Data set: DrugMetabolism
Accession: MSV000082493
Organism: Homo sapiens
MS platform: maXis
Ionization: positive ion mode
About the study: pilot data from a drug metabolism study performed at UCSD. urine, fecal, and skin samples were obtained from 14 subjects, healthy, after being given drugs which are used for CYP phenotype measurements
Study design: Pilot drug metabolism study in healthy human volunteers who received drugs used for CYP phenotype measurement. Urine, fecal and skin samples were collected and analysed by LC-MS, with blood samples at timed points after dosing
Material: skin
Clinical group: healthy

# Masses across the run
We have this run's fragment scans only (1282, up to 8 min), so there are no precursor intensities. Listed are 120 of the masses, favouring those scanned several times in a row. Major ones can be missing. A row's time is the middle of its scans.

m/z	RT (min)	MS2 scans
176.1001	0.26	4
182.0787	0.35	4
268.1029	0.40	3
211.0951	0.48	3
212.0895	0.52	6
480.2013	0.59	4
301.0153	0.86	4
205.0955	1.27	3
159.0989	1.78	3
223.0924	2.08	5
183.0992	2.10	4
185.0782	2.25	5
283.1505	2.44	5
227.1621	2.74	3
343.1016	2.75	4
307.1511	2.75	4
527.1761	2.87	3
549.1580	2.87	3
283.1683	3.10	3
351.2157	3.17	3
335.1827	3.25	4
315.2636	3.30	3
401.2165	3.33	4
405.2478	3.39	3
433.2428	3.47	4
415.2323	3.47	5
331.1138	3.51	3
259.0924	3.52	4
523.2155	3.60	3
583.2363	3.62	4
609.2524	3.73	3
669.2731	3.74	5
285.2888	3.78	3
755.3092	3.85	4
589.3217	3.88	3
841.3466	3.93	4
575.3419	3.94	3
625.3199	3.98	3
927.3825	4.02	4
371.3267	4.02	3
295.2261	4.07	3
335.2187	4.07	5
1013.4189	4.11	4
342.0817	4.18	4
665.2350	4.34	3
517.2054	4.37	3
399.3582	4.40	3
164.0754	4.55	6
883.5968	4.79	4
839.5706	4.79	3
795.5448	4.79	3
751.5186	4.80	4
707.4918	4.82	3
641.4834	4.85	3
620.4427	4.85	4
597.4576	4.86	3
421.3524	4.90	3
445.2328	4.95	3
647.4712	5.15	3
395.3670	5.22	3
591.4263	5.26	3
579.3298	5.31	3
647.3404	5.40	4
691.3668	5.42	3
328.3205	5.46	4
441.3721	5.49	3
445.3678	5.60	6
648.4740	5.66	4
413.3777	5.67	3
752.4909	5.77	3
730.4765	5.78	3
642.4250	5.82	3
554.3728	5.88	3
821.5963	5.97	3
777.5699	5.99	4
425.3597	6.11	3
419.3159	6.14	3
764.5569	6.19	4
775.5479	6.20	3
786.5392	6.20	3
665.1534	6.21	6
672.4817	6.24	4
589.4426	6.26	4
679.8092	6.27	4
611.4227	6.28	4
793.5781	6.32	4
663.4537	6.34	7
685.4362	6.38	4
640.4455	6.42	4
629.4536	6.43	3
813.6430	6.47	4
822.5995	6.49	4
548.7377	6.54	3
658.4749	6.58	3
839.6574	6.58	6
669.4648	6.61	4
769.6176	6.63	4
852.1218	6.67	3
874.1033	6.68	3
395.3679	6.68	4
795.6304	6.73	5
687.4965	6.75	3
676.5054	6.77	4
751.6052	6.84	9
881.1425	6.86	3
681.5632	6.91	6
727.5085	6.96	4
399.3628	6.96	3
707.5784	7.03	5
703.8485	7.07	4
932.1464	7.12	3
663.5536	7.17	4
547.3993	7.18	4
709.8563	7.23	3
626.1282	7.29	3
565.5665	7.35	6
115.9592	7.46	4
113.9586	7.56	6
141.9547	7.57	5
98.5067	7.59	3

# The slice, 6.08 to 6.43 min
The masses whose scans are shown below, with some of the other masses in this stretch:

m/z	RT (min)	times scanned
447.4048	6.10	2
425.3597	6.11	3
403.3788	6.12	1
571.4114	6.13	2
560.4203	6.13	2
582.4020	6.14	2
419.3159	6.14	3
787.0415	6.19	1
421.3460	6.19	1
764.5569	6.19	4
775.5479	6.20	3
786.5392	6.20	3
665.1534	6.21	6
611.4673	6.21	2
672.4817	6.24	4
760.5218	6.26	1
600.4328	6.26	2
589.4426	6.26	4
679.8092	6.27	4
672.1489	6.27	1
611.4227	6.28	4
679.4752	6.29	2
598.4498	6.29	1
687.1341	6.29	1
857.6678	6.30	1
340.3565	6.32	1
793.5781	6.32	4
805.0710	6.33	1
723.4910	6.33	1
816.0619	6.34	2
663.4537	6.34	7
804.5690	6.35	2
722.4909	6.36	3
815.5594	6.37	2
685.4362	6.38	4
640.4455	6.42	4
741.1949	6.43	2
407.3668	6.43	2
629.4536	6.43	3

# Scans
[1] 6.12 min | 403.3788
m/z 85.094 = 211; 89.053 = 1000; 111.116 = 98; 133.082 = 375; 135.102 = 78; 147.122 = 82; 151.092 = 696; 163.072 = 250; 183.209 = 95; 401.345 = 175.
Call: Ion formula probably C24H51O4+. Some main peaks are unassigned, so the spectrum may be mixed.

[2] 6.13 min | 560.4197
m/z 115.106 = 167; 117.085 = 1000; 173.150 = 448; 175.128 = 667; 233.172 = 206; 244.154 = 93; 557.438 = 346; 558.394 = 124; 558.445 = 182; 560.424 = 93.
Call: No confident formula. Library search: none.

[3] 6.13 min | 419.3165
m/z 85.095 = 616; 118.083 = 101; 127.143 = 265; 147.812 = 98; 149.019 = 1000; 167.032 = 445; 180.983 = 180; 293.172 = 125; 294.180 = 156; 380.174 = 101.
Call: Ion formula probably C26H43O4+. Some main peaks are unassigned, so the spectrum may be mixed.

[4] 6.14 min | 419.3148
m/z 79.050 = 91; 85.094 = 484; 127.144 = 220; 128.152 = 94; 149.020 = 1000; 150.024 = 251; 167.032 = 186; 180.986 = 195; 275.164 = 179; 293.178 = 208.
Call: Ion formula probably C26H43O4+. Some main peaks are unassigned, so the spectrum may be mixed.

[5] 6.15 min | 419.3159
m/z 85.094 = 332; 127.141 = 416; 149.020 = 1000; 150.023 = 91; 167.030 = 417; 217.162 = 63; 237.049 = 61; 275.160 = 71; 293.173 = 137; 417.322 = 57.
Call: Ion formula probably C26H43O4+. Some main peaks are unassigned, so the spectrum may be mixed.

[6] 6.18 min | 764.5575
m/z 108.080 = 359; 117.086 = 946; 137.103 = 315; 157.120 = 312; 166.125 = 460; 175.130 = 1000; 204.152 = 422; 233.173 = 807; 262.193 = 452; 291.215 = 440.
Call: Ion formula probably C42H79NNaO9+. This ion alone may not settle the call. Some main peaks are unassigned, so the spectrum may be mixed.

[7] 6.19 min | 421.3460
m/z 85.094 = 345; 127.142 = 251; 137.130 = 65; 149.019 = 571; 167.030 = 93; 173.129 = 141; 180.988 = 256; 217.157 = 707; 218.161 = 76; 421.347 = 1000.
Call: Ion formula probably C30H45O+. This scan alone may not settle the call.

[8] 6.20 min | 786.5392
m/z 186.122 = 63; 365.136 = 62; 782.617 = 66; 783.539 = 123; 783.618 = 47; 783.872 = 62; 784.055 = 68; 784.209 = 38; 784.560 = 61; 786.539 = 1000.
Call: Ion formula probably C46H77NO7P+. This ion alone may not settle the call.

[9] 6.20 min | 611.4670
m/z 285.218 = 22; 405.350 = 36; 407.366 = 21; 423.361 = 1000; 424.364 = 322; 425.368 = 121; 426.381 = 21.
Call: Ion C39H63O5+, likely [M+H]+ of C39H62O5; structure open. (p = 0.89). Likely class: Prenol lipids.
Fragment ions:
  423.361 C30H47O+

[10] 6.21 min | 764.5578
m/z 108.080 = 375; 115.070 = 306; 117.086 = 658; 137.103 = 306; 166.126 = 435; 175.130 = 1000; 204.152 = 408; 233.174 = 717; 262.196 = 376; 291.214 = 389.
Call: Ion formula probably C42H79NNaO9+. This ion alone may not settle the call.

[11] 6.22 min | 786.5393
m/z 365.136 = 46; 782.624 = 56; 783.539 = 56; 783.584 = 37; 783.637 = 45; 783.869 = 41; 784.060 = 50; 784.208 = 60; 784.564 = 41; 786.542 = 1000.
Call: Ion formula probably C46H77NO7P+. This ion alone may not settle the call.

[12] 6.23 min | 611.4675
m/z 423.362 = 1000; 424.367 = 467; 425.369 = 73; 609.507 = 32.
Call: Ion C39H63O5+, likely [M+H]+ of C39H62O5; structure open. (p = 0.72). Likely class: Prenol lipids.
Fragment ions:
  423.362 C30H47O+

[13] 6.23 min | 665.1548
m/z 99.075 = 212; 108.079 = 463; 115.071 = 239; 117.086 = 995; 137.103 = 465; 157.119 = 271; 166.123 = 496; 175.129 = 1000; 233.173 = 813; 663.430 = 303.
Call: No confident formula. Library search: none.

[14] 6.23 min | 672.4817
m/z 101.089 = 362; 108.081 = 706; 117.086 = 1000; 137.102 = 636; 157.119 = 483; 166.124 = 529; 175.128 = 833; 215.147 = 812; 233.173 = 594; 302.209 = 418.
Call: Low-mass fragments fit 108.081 C7H10N+. No confident formula. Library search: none.

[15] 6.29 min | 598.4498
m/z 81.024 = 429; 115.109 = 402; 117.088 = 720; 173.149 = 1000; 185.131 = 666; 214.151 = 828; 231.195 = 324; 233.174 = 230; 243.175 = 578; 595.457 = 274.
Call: Ion formula probably C30H64NO10+. This scan alone may not settle the call. Some main peaks are unassigned, so the spectrum may be mixed.

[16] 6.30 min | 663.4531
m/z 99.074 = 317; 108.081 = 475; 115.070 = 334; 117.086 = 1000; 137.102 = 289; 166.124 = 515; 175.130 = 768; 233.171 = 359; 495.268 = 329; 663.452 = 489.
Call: Composition C42H64O4P+; not identified further. This scan alone may not settle the call. Some main peaks are unassigned, so the spectrum may be mixed.

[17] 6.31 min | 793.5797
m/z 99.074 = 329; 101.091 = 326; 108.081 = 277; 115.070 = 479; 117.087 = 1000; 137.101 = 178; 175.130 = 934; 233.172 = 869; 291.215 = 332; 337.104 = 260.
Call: Ion formula probably C44H83NaO8P+. This ion alone may not settle the call. Some main peaks are unassigned, so the spectrum may be mixed.

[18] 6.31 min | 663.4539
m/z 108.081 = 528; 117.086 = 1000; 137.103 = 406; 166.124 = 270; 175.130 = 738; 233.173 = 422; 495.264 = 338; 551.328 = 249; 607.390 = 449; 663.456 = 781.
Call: Composition C42H64O4P+; not identified further. This scan alone may not settle the call. Some main peaks are unassigned, so the spectrum may be mixed.

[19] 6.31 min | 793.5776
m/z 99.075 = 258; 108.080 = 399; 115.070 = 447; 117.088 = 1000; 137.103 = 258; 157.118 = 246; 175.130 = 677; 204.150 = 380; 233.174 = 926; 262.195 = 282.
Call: Ion formula probably C44H83NaO8P+. This ion alone may not settle the call.

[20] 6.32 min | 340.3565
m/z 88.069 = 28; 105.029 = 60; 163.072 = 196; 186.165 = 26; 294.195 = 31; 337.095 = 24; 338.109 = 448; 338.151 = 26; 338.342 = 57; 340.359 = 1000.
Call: Ion formula probably C22H46NO+. This scan alone may not settle the call.

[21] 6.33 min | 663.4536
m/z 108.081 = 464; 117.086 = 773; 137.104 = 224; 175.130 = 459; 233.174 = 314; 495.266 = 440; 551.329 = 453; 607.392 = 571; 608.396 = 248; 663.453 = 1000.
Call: Composition C42H64O4P+; not identified further. This scan alone may not settle the call.

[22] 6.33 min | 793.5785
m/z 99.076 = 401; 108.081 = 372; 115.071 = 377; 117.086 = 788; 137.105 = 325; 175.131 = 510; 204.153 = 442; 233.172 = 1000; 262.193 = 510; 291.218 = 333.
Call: Ion formula probably C44H83NaO8P+. This ion alone may not settle the call. Some main peaks are unassigned, so the spectrum may be mixed.

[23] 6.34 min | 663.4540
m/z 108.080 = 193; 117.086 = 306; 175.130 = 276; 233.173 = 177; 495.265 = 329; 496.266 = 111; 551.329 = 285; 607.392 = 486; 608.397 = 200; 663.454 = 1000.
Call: [M+H]+ of C42H63O4P; best candidate, uncertain: Tris(2,4-di-tert-butylphenyl)phosphate, CC(C)(C)c1ccc(OP(=O)(Oc2ccc(C(C)(C)C)cc2C(C)(C)C)Oc2ccc(C(C)(C)C)cc2C(C)(C)C)c(C(C)(C)C)c1. (p = 0.52). Likely class: Organic phosphoric acids and derivatives.
Ranked candidates for C42H63O4P [M+H]+:
  Tris(2,4-di-tert-butylphenyl)phosphate, CC(C)(C)c1ccc(OP(=O)(Oc2ccc(C(C)(C)C)cc2C(C)(C)C)Oc2ccc(C(C)(C)C)cc2C(C)(C)C)c(C(C)(C)C)c1: 0.52
  tris(2,6-ditert-butylphenyl) phosphate, CC(C)(C)c1cccc(C(C)(C)C)c1OP(=O)(Oc1c(C(C)(C)C)cccc1C(C)(C)C)Oc1c(C(C)(C)C)cccc1C(C)(C)C: 0.05
  something else: 0.43
Fragment ions:
  495.265 C30H40O4P+
  551.329 C34H48O4P+
  607.392 C38H56O4P+
  663.454 precursor

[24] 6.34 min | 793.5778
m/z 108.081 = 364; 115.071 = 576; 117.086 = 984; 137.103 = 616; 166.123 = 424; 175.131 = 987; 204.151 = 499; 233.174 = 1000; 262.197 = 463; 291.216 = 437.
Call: Ion formula probably C44H83NaO8P+. This ion alone may not settle the call. Some main peaks are unassigned, so the spectrum may be mixed.

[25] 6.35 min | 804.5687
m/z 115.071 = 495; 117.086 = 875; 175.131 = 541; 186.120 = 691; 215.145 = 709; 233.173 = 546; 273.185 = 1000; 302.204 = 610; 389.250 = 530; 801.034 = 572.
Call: Ion formula probably C45H79N3O7P+. This ion alone may not settle the call. (p = 0.55).
Fragment ions:
  233.173 C12H25O4+
  273.185 C18H25O2+

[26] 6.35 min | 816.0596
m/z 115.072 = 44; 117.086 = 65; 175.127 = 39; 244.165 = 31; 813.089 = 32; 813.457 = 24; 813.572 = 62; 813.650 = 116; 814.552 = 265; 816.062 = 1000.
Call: No confident formula. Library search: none.

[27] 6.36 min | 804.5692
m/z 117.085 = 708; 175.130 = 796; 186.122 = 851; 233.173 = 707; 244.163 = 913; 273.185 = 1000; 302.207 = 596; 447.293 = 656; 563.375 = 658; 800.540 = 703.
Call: Ion formula probably C45H79N3O7P+. This ion alone may not settle the call. (p = 0.53).
Fragment ions:
  186.122 C8H16N3O2+
  233.173 C12H25O4+
  244.163 C11H22N3O3+
  273.185 C18H25O2+
  302.207 C14H28N3O4+
  447.293 C22H44N2O5P+
  563.375 C28H56N2O7P+

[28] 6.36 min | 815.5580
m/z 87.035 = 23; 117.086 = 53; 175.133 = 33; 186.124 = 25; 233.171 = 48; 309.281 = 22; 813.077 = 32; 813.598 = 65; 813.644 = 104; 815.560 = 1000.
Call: Ion formula probably C46H81NaO8P+. This ion alone may not settle the call.

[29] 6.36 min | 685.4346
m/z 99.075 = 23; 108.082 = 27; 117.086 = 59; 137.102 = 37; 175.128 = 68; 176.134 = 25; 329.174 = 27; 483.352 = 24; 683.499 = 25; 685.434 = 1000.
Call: Comes out with scan 23, and the two masses fit one molecule, C42H63O4P, as [M+H]+ there and [M+Na]+ here. So this ion is probably C42H63NaO4P+.

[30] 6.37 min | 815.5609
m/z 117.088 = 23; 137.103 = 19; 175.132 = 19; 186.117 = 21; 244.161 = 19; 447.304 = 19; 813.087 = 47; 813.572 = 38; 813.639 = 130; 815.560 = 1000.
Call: Ion formula probably C46H81NaO8P+. This ion alone may not settle the call.

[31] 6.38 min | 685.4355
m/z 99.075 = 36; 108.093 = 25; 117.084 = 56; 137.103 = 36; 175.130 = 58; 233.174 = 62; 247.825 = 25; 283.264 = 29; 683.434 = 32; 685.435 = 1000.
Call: Elutes with scan 23, and together they fit one molecule, C42H63O4P, as [M+H]+ there and [M+Na]+ here. That would make the ion C42H63NaO4P+.

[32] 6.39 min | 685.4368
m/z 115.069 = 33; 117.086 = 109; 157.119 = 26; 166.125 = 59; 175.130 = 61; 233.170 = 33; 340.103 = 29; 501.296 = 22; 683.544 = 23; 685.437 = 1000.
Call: Elutes with scan 23, and the two masses fit one molecule, C42H63O4P, as [M+H]+ there and [M+Na]+ here. So this ion is probably C42H63NaO4P+.

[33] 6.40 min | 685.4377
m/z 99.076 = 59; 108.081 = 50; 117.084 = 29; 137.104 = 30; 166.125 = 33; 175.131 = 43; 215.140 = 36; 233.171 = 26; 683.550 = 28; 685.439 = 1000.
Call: Elutes with scan 23, and the two masses fit one molecule, C42H63O4P, as [M+H]+ there and [M+Na]+ here. The ion is then C42H63NaO4P+.

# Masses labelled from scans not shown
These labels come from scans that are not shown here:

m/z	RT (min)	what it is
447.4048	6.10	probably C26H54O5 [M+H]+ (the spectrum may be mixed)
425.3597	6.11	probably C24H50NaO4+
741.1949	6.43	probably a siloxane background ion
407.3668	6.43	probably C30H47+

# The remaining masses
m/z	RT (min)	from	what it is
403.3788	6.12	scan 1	tentatively C24H51O4+ (the spectrum may be mixed)
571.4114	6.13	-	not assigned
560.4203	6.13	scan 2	not assigned
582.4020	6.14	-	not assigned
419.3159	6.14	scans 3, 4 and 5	tentatively C26H43O4+ (the spectrum may be mixed)
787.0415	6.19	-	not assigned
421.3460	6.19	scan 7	tentatively C30H45O+
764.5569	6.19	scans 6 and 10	tentatively C42H79NNaO9+ (the spectrum may be mixed)
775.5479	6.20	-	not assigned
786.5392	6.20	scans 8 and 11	tentatively C46H77NO7P+
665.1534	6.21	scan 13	not assigned
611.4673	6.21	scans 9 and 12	probably C39H62O5 [M+H]+
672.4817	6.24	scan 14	not assigned
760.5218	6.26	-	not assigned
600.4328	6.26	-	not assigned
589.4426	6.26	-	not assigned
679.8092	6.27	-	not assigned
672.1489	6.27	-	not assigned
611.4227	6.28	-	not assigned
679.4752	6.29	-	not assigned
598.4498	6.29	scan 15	tentatively C30H64NO10+ (the spectrum may be mixed)
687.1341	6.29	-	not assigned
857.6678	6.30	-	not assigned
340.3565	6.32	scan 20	tentatively C22H46NO+
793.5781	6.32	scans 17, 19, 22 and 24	tentatively C44H83NaO8P+ (the spectrum may be mixed)
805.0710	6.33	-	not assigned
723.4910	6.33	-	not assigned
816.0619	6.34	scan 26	not assigned
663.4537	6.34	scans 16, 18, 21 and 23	tentatively Tris(2,4-di-tert-butylphenyl)phosphate, C42H63O4P [M+H]+, usually a lab contaminant
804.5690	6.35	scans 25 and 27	tentatively C45H79N3O7P+
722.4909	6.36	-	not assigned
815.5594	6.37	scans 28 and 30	tentatively C46H81NaO8P+
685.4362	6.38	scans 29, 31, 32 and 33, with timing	probably [M+Na]+ of the molecule that gives 663.4537 (tentatively Tris(2,4-di-tert-butylphenyl)phosphate), usually a lab contaminant
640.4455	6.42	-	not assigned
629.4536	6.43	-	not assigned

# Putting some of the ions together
- At 6.34 min, 2 masses probably come from one molecule, tentatively Tris(2,4-di-tert-butylphenyl)phosphate (C42H63O4P), usually a lab contaminant: 663.4537 [M+H]+ and 685.4362 [M+Na]+.